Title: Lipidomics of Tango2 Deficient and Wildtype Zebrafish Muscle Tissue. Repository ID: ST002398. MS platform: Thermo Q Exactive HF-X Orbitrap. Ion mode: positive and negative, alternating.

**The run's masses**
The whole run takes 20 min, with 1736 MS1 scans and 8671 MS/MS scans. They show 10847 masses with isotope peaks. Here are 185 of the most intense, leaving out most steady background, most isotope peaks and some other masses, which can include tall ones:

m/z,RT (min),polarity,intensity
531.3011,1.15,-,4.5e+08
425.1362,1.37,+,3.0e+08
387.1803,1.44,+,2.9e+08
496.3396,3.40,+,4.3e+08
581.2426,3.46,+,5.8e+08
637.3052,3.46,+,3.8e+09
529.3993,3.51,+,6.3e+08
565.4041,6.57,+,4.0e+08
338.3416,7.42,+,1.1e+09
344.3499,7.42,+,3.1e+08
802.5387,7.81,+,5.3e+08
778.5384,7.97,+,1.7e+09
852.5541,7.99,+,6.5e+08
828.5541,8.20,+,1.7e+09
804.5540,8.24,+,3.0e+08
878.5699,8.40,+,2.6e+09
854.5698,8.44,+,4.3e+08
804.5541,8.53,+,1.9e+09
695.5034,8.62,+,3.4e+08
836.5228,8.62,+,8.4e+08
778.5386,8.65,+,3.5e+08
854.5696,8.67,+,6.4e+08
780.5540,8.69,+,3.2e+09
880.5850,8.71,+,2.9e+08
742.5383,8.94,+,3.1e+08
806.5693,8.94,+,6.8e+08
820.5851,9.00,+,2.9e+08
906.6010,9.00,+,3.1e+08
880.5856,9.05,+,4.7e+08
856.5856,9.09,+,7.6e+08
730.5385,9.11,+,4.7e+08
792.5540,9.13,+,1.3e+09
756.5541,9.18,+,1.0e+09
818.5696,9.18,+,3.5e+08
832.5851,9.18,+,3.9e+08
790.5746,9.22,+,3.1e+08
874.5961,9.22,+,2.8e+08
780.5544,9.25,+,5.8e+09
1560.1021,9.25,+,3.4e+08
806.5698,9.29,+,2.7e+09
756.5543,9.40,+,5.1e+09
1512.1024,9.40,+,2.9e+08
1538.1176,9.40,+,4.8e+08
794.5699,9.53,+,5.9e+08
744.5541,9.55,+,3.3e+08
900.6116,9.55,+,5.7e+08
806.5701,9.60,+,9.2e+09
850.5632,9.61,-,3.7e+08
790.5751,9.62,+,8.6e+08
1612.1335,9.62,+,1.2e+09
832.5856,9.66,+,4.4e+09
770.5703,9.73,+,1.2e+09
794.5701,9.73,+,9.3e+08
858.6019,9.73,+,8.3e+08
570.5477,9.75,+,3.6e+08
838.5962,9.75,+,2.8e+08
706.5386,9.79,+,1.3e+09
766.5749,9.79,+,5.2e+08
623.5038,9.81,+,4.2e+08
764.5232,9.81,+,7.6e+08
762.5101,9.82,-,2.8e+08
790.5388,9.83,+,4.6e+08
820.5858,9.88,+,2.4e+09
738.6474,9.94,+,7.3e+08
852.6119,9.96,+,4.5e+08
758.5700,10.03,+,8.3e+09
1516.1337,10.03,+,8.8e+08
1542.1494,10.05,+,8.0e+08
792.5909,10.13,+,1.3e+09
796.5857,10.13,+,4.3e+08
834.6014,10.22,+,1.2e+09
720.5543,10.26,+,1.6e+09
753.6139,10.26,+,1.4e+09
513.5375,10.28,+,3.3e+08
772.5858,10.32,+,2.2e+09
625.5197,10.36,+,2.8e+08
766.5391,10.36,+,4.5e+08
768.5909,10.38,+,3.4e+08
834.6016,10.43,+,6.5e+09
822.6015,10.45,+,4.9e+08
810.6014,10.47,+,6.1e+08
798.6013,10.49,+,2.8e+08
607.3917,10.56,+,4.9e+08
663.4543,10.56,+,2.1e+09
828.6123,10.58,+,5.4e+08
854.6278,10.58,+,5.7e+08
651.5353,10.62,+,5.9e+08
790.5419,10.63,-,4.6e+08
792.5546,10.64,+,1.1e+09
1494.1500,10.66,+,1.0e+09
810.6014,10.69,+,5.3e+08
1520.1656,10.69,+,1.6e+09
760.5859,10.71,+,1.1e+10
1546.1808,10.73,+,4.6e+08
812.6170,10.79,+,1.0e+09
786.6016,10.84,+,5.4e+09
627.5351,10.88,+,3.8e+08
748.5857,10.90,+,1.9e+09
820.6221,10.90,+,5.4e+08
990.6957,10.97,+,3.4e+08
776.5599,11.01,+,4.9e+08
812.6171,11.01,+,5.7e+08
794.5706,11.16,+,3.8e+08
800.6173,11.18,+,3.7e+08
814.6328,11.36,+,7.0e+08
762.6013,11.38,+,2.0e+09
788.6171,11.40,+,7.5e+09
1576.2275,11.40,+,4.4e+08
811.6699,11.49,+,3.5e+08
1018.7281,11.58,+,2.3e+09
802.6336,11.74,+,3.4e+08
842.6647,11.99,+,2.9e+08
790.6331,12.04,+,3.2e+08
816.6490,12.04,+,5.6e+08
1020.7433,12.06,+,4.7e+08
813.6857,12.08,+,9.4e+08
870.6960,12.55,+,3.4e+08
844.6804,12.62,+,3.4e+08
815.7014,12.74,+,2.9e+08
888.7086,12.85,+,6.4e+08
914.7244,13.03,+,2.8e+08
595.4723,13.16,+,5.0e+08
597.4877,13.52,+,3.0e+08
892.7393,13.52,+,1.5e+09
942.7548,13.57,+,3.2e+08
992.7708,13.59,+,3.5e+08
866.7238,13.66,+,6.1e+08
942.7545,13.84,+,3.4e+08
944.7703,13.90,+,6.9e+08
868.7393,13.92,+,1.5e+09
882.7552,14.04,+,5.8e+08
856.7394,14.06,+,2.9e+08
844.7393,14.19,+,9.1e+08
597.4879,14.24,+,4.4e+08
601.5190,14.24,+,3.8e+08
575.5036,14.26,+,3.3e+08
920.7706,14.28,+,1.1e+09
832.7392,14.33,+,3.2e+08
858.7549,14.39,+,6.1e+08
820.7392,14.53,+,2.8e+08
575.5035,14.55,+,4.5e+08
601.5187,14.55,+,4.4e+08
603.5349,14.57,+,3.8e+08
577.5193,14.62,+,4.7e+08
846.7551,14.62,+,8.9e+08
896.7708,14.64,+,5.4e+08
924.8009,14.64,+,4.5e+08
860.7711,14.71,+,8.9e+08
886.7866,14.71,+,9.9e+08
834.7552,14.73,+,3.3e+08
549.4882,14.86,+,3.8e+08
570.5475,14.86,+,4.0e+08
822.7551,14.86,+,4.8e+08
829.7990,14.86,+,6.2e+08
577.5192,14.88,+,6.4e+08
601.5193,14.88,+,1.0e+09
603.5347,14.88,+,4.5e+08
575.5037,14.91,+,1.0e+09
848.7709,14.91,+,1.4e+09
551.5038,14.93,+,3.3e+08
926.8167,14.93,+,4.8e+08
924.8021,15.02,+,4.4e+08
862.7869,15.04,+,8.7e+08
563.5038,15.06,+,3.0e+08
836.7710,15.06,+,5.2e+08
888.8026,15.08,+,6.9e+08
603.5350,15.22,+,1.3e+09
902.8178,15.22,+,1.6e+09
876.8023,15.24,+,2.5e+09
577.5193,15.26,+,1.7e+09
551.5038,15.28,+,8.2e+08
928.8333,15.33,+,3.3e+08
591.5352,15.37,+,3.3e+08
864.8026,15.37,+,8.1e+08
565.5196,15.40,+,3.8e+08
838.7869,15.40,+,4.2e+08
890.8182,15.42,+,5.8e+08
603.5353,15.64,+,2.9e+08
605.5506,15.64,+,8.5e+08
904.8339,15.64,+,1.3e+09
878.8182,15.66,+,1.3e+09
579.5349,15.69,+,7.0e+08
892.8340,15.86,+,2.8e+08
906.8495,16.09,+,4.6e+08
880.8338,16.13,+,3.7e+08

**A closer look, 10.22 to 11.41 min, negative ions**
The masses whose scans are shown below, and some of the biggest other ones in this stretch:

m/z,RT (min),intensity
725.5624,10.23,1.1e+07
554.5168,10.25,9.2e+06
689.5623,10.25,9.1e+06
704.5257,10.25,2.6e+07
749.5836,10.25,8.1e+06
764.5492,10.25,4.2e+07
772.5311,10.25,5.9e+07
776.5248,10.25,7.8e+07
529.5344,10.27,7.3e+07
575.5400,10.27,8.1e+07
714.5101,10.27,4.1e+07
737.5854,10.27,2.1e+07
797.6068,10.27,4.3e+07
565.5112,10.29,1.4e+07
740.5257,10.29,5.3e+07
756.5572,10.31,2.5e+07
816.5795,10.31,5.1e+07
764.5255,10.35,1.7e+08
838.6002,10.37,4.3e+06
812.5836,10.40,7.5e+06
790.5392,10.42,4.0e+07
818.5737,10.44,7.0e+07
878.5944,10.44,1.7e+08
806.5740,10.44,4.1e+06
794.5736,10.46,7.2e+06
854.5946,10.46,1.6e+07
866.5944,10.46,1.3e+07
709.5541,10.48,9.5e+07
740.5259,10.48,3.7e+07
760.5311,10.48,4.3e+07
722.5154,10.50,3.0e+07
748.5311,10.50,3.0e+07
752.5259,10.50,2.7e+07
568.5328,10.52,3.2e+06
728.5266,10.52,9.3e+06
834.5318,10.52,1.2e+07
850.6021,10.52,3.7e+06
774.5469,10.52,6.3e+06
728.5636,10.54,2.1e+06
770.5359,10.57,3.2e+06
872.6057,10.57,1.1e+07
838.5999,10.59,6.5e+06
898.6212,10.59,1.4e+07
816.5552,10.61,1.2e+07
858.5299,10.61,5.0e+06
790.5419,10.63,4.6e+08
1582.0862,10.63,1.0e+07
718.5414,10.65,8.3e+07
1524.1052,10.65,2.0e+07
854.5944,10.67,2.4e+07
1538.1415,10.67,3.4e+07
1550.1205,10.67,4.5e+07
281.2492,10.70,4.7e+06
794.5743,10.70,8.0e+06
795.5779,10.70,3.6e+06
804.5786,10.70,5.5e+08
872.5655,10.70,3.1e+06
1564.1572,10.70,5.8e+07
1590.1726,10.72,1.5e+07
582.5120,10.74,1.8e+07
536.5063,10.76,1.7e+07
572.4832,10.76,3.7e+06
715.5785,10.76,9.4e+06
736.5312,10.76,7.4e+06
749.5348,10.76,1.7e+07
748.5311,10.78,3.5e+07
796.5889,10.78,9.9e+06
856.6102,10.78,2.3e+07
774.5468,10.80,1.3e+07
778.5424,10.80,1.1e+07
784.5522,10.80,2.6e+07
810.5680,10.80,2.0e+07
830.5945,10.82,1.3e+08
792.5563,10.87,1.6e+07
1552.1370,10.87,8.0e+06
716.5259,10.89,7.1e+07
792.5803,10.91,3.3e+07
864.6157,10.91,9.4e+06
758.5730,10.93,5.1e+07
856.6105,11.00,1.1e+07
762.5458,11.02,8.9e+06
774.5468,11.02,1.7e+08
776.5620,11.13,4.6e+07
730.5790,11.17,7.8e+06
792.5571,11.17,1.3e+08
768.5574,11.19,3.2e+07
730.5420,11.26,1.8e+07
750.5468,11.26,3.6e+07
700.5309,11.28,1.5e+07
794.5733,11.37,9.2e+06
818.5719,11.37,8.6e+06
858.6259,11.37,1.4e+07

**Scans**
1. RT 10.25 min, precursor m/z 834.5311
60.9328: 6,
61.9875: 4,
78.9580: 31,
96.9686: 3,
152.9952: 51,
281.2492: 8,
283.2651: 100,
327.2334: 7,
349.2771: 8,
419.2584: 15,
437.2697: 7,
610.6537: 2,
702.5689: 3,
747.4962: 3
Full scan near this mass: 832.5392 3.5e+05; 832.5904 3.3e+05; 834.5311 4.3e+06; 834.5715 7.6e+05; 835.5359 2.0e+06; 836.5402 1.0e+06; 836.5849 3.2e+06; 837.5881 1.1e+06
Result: Composition C46H77NO10P-; not identified further. (p = 0.98).
Peaks: 281.2492: C18H33O2- | 283.2651: C18H35O2- | 327.2334: C22H31O2- | 349.2771: C22H37O3- | 419.2584: C21H40O6P-

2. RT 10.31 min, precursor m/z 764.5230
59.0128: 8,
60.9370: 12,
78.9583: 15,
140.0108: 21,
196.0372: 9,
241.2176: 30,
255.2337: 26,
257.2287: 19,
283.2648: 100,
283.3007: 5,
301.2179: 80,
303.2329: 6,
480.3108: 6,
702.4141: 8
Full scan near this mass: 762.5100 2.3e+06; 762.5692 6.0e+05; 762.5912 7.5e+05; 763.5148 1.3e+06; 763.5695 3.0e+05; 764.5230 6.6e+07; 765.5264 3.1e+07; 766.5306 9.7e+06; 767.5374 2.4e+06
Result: Likely formula C43H76NO8P ([M-H]-, ion C43H75NO8P-). (p = 0.94).
Peaks: 241.2176: C15H29O2- | 255.2337: C16H31O2- | 257.2287: C19H29- | 283.2648: C18H35O2- | 283.3007: C19H39O- | 301.2179: C20H29O2- | 303.2329: C20H31O2- | 480.3108: C23H47NO7P-

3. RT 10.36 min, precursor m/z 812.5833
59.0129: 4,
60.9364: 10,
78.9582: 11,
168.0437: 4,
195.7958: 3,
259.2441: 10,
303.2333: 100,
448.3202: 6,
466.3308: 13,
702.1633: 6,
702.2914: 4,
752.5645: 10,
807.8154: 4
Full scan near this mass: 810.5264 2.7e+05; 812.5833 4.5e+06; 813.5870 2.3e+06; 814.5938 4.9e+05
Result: A weak lead: PC O-36:4, C44H82NO7P, [M+HCOO]-. (p = 0.57).
Peaks: 259.2441: C19H31- | 303.2333: C20H31O2- | 448.3202: C23H47NO5P- | 466.3308: C23H49NO6P- | 752.5645: C43H79NO7P- (C2H4O2 lost)

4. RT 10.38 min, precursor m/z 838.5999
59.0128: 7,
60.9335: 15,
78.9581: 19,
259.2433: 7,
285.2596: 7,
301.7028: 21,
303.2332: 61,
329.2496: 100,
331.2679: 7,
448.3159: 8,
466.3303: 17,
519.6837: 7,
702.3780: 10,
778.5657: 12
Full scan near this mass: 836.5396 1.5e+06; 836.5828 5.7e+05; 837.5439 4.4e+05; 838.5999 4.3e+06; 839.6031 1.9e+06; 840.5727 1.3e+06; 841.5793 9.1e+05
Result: Likely formula C46H84NO7P ([M+HCOO]-, ion C47H85NO9P-). A better scan would help confirm this. (p = 0.88).
Peaks: 259.2433: C19H31- | 285.2596: C21H33- | 303.2332: C20H31O2- | 329.2496: C22H33O2- | 466.3303: C23H49NO6P-

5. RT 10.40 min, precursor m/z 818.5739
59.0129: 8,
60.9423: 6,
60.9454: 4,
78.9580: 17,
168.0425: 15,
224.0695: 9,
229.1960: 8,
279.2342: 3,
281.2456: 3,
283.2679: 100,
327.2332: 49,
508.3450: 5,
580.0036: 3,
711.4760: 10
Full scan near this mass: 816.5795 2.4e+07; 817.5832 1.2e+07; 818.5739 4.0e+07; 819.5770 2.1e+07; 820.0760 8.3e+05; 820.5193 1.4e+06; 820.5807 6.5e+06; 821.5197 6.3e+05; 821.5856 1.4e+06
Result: Composition C47H81NO8P-; not identified further. Some main peaks are unassigned, so the spectrum may be mixed.

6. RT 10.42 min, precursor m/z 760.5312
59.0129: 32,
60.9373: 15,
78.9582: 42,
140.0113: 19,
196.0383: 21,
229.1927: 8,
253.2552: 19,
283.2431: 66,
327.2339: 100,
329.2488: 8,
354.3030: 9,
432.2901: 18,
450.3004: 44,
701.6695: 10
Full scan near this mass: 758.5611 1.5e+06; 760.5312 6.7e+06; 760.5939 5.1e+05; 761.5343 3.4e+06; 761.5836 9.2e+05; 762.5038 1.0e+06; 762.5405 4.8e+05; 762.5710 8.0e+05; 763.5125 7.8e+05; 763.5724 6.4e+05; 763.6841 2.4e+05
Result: Likely formula C44H76NO7P ([M-H]-, ion C44H75NO7P-). (p = 0.96).
Peaks: 140.0113: C6H4O4-• | 196.0383: C5H11NO5P- | 253.2552: C17H33O- | 283.2431: C21H31- | 327.2339: C22H31O2- | 329.2488: C22H33O2- | 354.3030: C21H40NO3- | 432.2901: C22H43NO5P- | 450.3004: C22H45NO6P-

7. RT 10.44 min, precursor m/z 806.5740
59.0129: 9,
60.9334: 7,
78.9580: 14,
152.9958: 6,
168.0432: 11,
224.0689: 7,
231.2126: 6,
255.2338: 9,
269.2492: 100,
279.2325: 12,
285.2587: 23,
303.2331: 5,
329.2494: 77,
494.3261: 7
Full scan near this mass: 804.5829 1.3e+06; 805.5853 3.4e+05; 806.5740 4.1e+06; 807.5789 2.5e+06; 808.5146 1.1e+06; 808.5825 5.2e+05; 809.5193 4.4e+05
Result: Formula: undetermined. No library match. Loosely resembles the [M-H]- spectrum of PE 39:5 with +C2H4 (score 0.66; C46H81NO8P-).

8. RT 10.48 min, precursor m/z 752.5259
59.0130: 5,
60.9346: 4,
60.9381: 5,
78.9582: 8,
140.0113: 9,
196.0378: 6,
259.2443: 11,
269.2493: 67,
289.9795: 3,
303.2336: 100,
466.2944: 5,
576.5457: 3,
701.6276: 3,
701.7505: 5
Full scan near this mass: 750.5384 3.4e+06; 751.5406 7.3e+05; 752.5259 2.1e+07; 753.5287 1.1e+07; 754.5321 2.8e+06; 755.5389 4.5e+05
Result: Lipid: PE 17:0_20:4 (C42H76NO8P, [M-H]-). Double-bond positions are not determined.
Peaks: 259.2443: C19H31- | 269.2493: C17H33O2- | 303.2336: C20H31O2- | 466.2944: C22H45NO7P-

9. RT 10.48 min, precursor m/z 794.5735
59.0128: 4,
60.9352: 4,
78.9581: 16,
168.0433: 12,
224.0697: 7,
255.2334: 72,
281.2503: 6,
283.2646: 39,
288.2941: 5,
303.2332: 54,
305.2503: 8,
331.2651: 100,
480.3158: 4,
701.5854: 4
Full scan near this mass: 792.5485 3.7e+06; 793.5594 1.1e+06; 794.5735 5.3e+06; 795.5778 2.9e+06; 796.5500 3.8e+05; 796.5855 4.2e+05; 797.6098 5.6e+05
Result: Likely formula C45H82NO8P ([M-H]-, ion C45H81NO8P-). (p = 0.97).
Peaks: 168.0433: C4H11NO4P- | 224.0697: C7H15NO5P- | 255.2334: C16H31O2- | 281.2503: C18H33O2- | 283.2646: C18H35O2- | 303.2332: C20H31O2- | 305.2503: C20H33O2- | 331.2651: C22H35O2-
Possible structures for C45H82NO8P [M-H]- (probability): PE-NMe2(16:0/22:4(7Z,10Z,13Z,16Z)), CCCCCC=CCC=CCC=CCC=CCCCCCC(=O)OC(COC(=O)CCCCCCCCCCCCCCC)COP(=O)(O)OCCN(C)C, p=0.17 | PE-NMe2(22:4(7Z,10Z,13Z,16Z)/16:0), CCCCCC=CCC=CCC=CCC=CCCCCCC(=O)OCC(COP(=O)(O)OCCN(C)C)OC(=O)CCCCCCCCCCCCCCC, p=0.11 | PE-NMe2(20:3(8Z,11Z,14Z)/18:1(9Z)), CCCCCC=CCC=CCC=CCCCCCCC(=O)OCC(COP(=O)(O)OCCN(C)C)OC(=O)CCCCCCCC=CCCCCCCCC, p=0.05 | something else, p=0.67

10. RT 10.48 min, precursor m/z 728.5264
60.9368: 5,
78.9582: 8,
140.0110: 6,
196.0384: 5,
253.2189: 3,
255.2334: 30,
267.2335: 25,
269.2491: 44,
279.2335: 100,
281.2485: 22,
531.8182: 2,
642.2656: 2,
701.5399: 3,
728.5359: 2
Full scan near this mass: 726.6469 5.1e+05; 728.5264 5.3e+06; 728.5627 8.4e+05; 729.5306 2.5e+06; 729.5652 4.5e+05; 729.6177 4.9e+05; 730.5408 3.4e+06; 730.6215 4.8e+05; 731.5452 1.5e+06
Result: [M-H]- of PE 35:2, C40H76NO8P (rule-based lipid annotation). Sum composition; the individual chains are not resolved.
Peaks: 196.0384: C5H11NO5P- | 255.2334: C16H31O2- | 267.2335: C17H31O2- | 269.2491: C17H33O2- | 279.2335: C18H31O2- | 281.2485: C18H33O2-

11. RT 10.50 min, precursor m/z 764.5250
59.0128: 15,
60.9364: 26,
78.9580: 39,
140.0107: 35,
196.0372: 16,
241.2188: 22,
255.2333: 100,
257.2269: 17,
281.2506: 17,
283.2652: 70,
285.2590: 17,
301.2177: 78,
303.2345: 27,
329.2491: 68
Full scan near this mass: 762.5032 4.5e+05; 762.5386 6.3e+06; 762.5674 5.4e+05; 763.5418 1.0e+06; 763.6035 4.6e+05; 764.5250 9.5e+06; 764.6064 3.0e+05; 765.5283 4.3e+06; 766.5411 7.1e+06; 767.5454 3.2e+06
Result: Lipid PE 38:5 (C43H76NO8P, [M-H]-); chains and positions are not fixed. (p = 0.95).
Peaks: 241.2188: C15H29O2- | 255.2333: C16H31O2- | 281.2506: C18H33O2- | 283.2652: C18H35O2- | 285.2590: C21H33- | 301.2177: C20H29O2- | 303.2345: C20H31O2- | 329.2491: C22H33O2-

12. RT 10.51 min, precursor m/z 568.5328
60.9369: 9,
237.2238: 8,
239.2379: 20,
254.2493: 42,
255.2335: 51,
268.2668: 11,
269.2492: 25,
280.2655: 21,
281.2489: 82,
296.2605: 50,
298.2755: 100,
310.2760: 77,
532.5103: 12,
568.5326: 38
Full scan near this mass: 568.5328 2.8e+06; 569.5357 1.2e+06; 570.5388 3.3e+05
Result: Likely formula C35H71NO4 ([M-H]-, ion C35H70NO4-). (p = 0.97).
Peaks: 237.2238: C16H29O- | 254.2493: C16H32NO- | 255.2335: C16H31O2- | 268.2668: C17H34NO- | 269.2492: C17H33O2- | 280.2655: C18H34NO- | 281.2489: C18H33O2- | 296.2605: C18H34NO2- | 298.2755: C18H36NO2- | 310.2760: C19H36NO2- | 532.5103: C35H66NO2- (2 H2O lost) | 568.5326: C35H70NO4- (precursor)

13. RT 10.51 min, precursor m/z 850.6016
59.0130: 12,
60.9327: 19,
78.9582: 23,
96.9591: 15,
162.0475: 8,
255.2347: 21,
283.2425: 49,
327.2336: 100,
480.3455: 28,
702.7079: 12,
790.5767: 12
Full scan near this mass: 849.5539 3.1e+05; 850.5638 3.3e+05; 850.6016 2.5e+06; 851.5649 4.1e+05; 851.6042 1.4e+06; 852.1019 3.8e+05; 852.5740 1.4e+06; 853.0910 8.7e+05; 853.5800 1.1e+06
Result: Best ion formula, uncertain: C48H85NO9P-.
Peaks: 255.2347: C16H31O2- | 327.2336: C22H31O2- | 480.3455: C28H48O6-• | 790.5767: C46H81NO7P- (C2H4O2 lost)

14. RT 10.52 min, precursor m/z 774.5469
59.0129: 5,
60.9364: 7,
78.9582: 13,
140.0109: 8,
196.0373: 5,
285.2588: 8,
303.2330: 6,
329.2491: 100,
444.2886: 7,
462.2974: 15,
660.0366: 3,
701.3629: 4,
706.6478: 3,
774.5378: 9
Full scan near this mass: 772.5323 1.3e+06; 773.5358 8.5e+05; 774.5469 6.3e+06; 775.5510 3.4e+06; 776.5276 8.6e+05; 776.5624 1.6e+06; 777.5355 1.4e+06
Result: Likely the lipid PE O-40:7 (C45H78NO7P, [M-H]-). A better scan would help confirm this. (p = 0.85).
Peaks: 285.2588: C21H33- | 303.2330: C20H31O2- | 329.2491: C22H33O2- | 444.2886: C23H43NO5P-

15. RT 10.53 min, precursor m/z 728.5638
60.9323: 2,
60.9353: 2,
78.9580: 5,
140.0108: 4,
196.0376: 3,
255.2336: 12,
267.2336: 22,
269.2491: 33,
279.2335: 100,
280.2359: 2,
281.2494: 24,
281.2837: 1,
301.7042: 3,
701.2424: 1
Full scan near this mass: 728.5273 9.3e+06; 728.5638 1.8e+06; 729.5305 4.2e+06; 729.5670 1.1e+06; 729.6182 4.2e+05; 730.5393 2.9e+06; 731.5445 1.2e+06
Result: Likely formula C41H80NO7P ([M-H]-, ion C41H79NO7P-). A better scan would help confirm this. (p = 0.90) The spectrum may be mixed.
Peaks: 255.2336: C16H31O2- | 267.2336: C17H31O2- | 269.2491: C17H33O2- | 279.2335: C18H31O2- | 281.2494: C18H33O2-

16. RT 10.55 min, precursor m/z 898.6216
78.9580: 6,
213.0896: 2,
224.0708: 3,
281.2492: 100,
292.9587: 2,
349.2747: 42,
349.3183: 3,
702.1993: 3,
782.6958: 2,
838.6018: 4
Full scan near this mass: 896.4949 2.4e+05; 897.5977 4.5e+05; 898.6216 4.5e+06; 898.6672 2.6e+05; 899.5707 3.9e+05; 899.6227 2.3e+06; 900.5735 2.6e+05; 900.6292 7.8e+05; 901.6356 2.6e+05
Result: Best ion formula, uncertain: C49H89NO11P-. Another ion of the same compound would help confirm this. (p = 0.53).
Peaks: 281.2492: C18H33O2- | 349.2747: C22H37O3- | 838.6018: C47H85NO9P- (C2H4O2 lost)

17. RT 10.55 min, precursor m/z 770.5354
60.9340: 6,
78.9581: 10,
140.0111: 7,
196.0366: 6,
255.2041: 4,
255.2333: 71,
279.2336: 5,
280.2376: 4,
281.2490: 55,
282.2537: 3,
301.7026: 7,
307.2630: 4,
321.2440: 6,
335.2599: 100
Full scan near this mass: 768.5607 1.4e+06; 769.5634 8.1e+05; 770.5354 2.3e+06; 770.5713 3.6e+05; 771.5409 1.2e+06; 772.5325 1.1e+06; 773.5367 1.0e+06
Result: Composition C42H77NO9P-; not identified further. Another ion of the same compound would help confirm this. (p = 0.95).
Peaks: 255.2333: C16H31O2- | 279.2336: C18H31O2- | 281.2490: C18H33O2- | 321.2440: C20H33O3- | 335.2599: C21H35O3-

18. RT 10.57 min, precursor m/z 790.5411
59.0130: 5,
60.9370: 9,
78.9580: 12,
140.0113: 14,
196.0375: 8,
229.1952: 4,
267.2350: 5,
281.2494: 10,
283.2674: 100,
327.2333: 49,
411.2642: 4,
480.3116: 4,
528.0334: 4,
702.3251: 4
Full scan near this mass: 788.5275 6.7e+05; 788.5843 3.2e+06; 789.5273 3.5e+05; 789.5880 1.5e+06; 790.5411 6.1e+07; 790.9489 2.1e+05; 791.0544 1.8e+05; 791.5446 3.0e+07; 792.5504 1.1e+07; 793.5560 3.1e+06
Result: The fragments point to phosphatidylethanolamine: PE 18:0_22:6, C45H78NO8P, [M-H]-. Double-bond positions are not determined.
Peaks: 140.0113: C6H4O4-• | 267.2350: C17H31O2- | 281.2494: C18H33O2- | 480.3116: C23H47NO7P-

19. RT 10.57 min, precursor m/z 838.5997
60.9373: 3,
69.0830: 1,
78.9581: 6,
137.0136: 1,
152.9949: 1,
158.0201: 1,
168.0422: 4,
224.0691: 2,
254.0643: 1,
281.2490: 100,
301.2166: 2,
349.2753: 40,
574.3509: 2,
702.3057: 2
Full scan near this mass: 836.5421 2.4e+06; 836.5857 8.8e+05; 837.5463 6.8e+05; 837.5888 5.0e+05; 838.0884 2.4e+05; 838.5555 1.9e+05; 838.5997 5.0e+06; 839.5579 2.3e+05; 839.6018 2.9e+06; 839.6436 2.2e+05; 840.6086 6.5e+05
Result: Likely formula C46H84NO7P ([M+HCOO]-, ion C47H85NO9P-). A better scan would help confirm this. (p = 0.88).
Peaks: 281.2490: C18H33O2- | 349.2753: C22H37O3-

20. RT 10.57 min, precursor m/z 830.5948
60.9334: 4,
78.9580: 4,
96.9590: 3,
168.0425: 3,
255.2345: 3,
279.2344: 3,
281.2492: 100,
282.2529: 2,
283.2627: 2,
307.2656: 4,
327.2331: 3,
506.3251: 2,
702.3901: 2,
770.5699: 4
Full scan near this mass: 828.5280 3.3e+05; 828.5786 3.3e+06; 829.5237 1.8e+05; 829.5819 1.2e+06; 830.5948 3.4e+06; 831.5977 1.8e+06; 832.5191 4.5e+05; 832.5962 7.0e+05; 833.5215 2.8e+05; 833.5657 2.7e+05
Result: [M+HCOO]- of PC 18:1_18:1, C44H84NO8P (rule-based lipid annotation).
Peaks: 281.2492: C18H33O2- | 307.2656: C20H35O2-

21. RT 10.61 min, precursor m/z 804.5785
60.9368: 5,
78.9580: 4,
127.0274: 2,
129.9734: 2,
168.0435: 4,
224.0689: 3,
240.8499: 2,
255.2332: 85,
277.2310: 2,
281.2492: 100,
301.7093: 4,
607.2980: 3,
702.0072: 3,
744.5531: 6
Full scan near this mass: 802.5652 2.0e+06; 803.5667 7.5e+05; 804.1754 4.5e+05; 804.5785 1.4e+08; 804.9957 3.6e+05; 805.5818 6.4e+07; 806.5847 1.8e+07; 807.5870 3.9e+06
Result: Lipid: PC 16:0_18:1 (C42H82NO8P, [M+HCOO]-).
Peaks: 168.0435: C4H11NO4P- | 255.2332: C16H31O2- | 281.2492: C18H33O2-

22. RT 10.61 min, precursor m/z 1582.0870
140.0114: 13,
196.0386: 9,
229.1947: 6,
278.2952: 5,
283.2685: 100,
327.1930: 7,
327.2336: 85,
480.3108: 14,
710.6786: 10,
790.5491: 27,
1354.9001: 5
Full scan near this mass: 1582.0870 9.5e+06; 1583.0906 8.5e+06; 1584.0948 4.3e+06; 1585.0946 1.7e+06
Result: Comes out with scan 18, and the two masses fit one molecule, C45H78NO8P, as [M-H]- there and [2M-H]- here. That would make the ion C90H155N2O16P2-.

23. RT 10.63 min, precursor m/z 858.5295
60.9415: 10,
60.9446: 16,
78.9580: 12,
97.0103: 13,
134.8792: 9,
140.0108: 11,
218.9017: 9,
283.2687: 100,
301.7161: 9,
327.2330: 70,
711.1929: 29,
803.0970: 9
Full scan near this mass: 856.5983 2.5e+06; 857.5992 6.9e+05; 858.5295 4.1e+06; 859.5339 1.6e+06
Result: Comes out with scan 18, and together they fit one molecule, C45H78NO8P, as [M-H]- there and [M-H+HCOONa]- here. The ion is then C46H78NNaO10P-.

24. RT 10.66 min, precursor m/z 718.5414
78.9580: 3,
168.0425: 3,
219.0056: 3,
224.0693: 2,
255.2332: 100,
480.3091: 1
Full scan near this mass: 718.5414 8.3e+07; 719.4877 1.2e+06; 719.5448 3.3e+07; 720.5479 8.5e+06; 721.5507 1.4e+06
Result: Likely the lipid PE 34:0 (C39H78NO8P, [M-H]-). (p = 0.89).
Peaks: 255.2332: C16H31O2-

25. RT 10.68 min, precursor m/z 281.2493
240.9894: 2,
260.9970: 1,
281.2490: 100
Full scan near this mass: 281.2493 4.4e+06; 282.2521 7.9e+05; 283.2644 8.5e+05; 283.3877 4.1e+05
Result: Appears at about the same time as scan 21, which has this ion among its fragments, so it may be a piece broken off in the ion source. From this scan alone: Composition C18H33O2-; not identified further. May be an in-source fragment.

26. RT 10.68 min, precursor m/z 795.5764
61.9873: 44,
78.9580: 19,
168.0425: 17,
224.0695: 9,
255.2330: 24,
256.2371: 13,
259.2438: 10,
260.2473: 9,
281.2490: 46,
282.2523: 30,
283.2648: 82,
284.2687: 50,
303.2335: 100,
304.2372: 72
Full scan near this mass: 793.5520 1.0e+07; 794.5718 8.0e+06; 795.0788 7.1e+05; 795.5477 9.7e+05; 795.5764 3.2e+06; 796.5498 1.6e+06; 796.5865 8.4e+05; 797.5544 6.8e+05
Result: Composition C45H81NO8P-; not identified further. The selected precursor is its M+1 isotope peak. (p = 0.97)

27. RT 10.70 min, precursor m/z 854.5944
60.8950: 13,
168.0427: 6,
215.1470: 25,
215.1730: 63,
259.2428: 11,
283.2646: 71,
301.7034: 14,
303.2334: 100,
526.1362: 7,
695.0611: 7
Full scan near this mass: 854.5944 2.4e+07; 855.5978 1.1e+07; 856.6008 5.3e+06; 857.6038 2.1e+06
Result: Composition C47H85NO10P-; not identified further. A better scan would help confirm this. (p = 0.98).
Peaks: 283.2646: C18H35O2- | 303.2334: C20H31O2-

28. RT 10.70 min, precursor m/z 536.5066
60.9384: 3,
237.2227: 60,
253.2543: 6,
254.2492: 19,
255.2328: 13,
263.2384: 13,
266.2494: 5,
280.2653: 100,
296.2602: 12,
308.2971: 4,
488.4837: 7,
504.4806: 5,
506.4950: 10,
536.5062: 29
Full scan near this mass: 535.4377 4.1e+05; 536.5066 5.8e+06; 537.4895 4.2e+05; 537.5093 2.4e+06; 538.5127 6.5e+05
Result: Lipid Cer 34:1;O2 (C34H67NO3, [M-H]-), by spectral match.
Peaks: 237.2227: C16H29O- | 254.2492: C16H32NO- | 255.2328: C16H31O2- | 263.2384: C18H31O- | 280.2653: C18H34NO- | 296.2602: C18H34NO2- | 488.4837: C33H62NO- (CH4O2 lost) | 504.4806: C33H62NO2- (CH4O lost) | 506.4950: C33H64NO2- (CH2O lost) | 536.5062: C34H66NO3- (precursor)

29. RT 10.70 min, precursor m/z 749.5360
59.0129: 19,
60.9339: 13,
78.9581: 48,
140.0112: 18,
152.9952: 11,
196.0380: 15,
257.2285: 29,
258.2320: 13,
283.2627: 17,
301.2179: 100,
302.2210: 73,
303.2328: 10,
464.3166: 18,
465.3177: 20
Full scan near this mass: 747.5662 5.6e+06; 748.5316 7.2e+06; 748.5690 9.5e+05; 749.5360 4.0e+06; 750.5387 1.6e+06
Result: Likely the lipid PE O-38:6 (C43H76NO7P, [M-H]-). The selected precursor is its M+1 isotope peak. (p = 0.90)

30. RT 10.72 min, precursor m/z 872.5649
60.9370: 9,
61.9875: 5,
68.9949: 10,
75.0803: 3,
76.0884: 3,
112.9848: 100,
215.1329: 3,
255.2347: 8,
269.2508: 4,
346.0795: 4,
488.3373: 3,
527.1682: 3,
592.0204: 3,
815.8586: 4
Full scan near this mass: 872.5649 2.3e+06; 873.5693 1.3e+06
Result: Elutes with scan 21, and the two masses fit one molecule, C42H82NO8P, as [M+HCOO]- there and [M+HCOO+HCOONa]- here. That would make the ion C44H84NNaO12P-.

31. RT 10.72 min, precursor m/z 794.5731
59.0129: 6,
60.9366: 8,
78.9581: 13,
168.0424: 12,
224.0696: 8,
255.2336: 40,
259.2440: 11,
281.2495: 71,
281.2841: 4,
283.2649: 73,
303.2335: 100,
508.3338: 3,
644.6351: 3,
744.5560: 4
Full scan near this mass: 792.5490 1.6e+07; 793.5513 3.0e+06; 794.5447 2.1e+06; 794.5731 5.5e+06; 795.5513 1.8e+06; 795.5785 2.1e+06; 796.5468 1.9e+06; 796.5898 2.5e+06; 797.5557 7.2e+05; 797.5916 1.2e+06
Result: Composition C45H81NO8P-; not identified further. (p = 0.98). Likely class: Glycerophospholipids.
Peaks: 224.0696: C7H15NO5P- | 255.2336: C16H31O2- | 259.2440: C19H31- | 281.2495: C18H33O2- | 283.2649: C18H35O2- | 303.2335: C20H31O2-

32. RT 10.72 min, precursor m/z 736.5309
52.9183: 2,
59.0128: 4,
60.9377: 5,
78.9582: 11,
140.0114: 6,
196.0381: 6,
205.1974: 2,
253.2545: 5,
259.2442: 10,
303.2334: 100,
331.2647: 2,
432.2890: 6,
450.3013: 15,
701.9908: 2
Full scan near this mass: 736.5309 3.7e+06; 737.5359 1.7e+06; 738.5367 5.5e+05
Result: Best ion formula, uncertain: C42H75NO7P-.
Peaks: 140.0114: C2H7NO4P- | 196.0381: C5H11NO5P- | 253.2545: C17H33O- | 259.2442: C19H31- | 303.2334: C20H31O2- | 432.2890: C22H43NO5P- | 450.3013: C22H45NO6P-

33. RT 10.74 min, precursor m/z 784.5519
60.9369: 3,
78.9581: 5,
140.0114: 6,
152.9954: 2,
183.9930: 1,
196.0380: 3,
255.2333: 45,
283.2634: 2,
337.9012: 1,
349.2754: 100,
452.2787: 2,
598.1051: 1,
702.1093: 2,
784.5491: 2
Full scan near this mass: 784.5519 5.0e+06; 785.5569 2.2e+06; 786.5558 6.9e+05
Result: A weak lead: PE 38:3;O, C43H80NO9P, [M-H]-. (p = 0.54).
Peaks: 255.2333: C16H31O2- | 349.2754: C22H37O3- | 784.5491: C43H79NO9P- (precursor)

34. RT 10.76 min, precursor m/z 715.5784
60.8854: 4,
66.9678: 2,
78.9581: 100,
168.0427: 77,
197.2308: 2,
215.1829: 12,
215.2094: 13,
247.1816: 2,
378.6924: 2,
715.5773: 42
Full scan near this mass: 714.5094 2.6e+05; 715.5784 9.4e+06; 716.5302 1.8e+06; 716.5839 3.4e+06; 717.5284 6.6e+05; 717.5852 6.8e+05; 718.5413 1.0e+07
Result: Best ion formula, uncertain: C40H80N2O6P-.

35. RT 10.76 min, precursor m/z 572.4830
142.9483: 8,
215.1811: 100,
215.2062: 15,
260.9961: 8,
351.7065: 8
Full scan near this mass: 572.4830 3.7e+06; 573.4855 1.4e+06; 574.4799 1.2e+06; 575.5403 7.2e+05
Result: Comes out with scan 28, and the two masses fit one molecule, C34H67NO3, as [M-H]- there and [M+Cl]- here. A weak lead: Cer 34:1;O2, C34H67NO3, [M+Cl]-. Another ion of the same compound would help confirm this. (p = 0.56).
Peaks: 215.1811: C16H23-

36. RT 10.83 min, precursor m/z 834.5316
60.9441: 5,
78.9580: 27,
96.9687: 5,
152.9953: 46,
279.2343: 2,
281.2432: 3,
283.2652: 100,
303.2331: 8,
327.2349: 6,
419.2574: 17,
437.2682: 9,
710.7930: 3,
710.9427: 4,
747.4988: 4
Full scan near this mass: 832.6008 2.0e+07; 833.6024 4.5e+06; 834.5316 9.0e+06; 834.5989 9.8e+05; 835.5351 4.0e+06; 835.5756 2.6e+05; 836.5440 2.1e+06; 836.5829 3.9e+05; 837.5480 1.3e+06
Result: This mass peaks at the same time as that of scan 8, and together they fit one molecule, C42H76NO8P, as [M-H]- there and [M-H+CH3COONa]- here. Going by this scan only: Likely formula C46H78NO10P ([M-H]-, ion C46H77NO10P-). A better scan would help confirm this. (p = 0.93).
Peaks: 283.2652: C18H35O2- | 303.2331: C20H31O2- | 327.2349: C22H31O2- | 419.2574: C21H40O6P- | 437.2682: C21H42O7P- | 747.4988: C43H72O8P- (C3H5NO2 lost)

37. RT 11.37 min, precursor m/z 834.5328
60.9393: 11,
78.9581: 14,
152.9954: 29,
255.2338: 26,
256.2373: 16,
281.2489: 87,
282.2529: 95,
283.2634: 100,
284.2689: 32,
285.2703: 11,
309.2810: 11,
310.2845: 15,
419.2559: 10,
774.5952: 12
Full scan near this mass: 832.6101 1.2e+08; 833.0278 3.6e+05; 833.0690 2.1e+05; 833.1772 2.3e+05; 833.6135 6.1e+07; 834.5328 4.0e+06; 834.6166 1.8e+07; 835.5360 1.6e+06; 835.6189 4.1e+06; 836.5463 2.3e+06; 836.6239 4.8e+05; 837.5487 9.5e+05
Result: This mass peaks at the same time as that of scan 8, and the two masses fit one molecule, C42H76NO8P, as [M-H]- there and [M-H+CH3COONa]- here. From this scan alone: Best ion formula, uncertain: C46H77NO10P-. The spectrum may be mixed.

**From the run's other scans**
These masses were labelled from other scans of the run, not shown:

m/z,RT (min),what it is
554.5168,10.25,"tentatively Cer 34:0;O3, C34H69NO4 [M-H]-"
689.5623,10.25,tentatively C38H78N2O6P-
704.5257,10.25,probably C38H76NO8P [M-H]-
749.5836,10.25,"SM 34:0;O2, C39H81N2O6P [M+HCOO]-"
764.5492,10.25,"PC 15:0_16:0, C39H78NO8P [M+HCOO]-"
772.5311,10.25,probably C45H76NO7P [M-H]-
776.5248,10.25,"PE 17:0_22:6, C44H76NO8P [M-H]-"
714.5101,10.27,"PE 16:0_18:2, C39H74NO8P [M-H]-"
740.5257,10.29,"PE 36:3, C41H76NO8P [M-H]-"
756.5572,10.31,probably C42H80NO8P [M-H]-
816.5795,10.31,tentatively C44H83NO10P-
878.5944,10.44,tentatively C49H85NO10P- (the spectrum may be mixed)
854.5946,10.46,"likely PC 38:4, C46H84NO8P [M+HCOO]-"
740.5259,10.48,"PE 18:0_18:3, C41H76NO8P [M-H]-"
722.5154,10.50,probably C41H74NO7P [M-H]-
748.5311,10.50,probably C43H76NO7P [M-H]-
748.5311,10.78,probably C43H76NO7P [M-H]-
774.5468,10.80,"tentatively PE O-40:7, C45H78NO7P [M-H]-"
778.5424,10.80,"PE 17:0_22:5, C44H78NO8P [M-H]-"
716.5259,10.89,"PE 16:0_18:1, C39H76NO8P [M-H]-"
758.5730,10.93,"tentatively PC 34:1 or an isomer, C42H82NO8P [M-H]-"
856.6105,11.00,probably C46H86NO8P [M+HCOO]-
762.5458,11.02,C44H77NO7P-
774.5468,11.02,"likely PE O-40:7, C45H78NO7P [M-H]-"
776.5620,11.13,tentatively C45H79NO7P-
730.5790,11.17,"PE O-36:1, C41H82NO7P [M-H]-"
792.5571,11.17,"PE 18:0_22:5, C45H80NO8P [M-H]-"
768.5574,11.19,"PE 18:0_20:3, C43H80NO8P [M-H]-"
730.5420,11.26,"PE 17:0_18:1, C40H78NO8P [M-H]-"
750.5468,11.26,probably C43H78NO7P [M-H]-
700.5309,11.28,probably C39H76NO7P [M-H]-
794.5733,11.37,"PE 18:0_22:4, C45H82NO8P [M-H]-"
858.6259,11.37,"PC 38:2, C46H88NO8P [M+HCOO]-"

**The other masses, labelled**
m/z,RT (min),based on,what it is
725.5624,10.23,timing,probably [M+Na-2H]- of the molecule that gives 749.5836 (SM 34:0;O2)
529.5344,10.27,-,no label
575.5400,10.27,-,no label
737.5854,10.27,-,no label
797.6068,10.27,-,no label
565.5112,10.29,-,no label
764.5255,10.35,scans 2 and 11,"PE 38:5, C43H76NO8P [M-H]-"
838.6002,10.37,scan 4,probably C46H84NO7P [M+HCOO]-
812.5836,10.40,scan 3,"tentatively PC O-36:4, C44H82NO7P [M+HCOO]-"
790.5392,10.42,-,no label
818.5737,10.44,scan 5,probably C47H81NO8P- (the spectrum may be mixed)
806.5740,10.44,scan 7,no label
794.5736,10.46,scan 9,probably C45H82NO8P [M-H]-
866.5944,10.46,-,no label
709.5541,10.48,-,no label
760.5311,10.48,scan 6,probably C44H76NO7P [M-H]-
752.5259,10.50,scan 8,"PE 17:0_20:4, C42H76NO8P [M-H]-"
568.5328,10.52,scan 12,probably C35H71NO4 [M-H]-
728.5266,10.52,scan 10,"PE 35:2, C40H76NO8P [M-H]-"
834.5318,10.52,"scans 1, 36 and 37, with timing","probably C46H78NO10P [M-H]-, though it may just be [M-H+CH3COONa]- of the molecule that gives 752.5259 (PE 17:0_20:4)"
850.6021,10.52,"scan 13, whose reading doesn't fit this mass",no label
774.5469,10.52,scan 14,"likely PE O-40:7, C45H78NO7P [M-H]-"
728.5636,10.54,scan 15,probably C41H80NO7P [M-H]- (the spectrum may be mixed)
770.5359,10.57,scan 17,probably C42H77NO9P-
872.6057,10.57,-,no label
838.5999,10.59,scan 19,probably C46H84NO7P [M+HCOO]-
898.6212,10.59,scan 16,tentatively C49H89NO11P-
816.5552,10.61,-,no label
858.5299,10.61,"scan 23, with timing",probably [M-H+HCOONa]- of the molecule that gives 790.5419 (PE 18:0_22:6)
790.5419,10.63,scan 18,"PE 18:0_22:6, C45H78NO8P [M-H]-"
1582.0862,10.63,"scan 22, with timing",probably [2M-H]- of the molecule that gives 790.5419 (PE 18:0_22:6)
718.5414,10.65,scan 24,"likely PE 34:0, C39H78NO8P [M-H]-"
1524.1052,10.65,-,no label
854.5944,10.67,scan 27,probably C47H85NO10P-
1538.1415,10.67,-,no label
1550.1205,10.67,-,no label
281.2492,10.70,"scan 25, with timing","C18H33O2-, probably an in-source fragment of the molecule that gives 804.5786 (PC 16:0_18:1)"
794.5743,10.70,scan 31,C45H81NO8P-
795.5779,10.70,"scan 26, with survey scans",probably an isotope peak of 794.5743
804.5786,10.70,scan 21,"PC 16:0_18:1, C42H82NO8P [M+HCOO]-"
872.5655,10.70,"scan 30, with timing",probably [M+HCOO+HCOONa]- of the molecule that gives 804.5786 (PC 16:0_18:1)
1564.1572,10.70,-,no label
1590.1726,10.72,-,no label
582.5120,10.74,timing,probably [M+HCOO]- of the molecule that gives 536.5063 (putatively Cer 34:1;O2)
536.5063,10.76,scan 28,"putatively Cer 34:1;O2, C34H67NO3 [M-H]-"
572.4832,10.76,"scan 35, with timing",probably [M+Cl]- of the molecule that gives 536.5063 (putatively Cer 34:1;O2)
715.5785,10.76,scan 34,tentatively C40H80N2O6P-
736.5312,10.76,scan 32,tentatively C42H75NO7P-
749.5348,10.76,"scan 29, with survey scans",probably an isotope peak of 748.5311
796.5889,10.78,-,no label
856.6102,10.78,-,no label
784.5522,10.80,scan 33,"tentatively PE 38:3;O, C43H80NO9P [M-H]-"
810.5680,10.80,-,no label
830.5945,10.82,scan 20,"PC 18:1_18:1, C44H84NO8P [M+HCOO]-"
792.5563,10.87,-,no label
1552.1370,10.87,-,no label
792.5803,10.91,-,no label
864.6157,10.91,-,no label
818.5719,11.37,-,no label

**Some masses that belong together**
- At 10.25 min, 2 masses probably come from one molecule, SM 34:0;O2 (C39H81N2O6P): 749.5836 [M+HCOO]- and 725.5624 [M+Na-2H]-.
- At 10.63 min, 3 masses probably come from one molecule, PE 18:0_22:6 (C45H78NO8P): 790.5419 [M-H]-, 858.5299 [M-H+HCOONa]- and 1582.0862 [2M-H]-.
- At 10.70 min, 3 masses probably come from one molecule, PC 16:0_18:1 (C42H82NO8P): 804.5786 [M+HCOO]-, 872.5655 [M+HCOO+HCOONa]- and 281.2492 fragment.
- At 10.76 min, 3 masses probably come from one molecule, putatively Cer 34:1;O2 (C34H67NO3): 536.5063 [M-H]-, 582.5120 [M+HCOO]- and 572.4832 [M+Cl]-.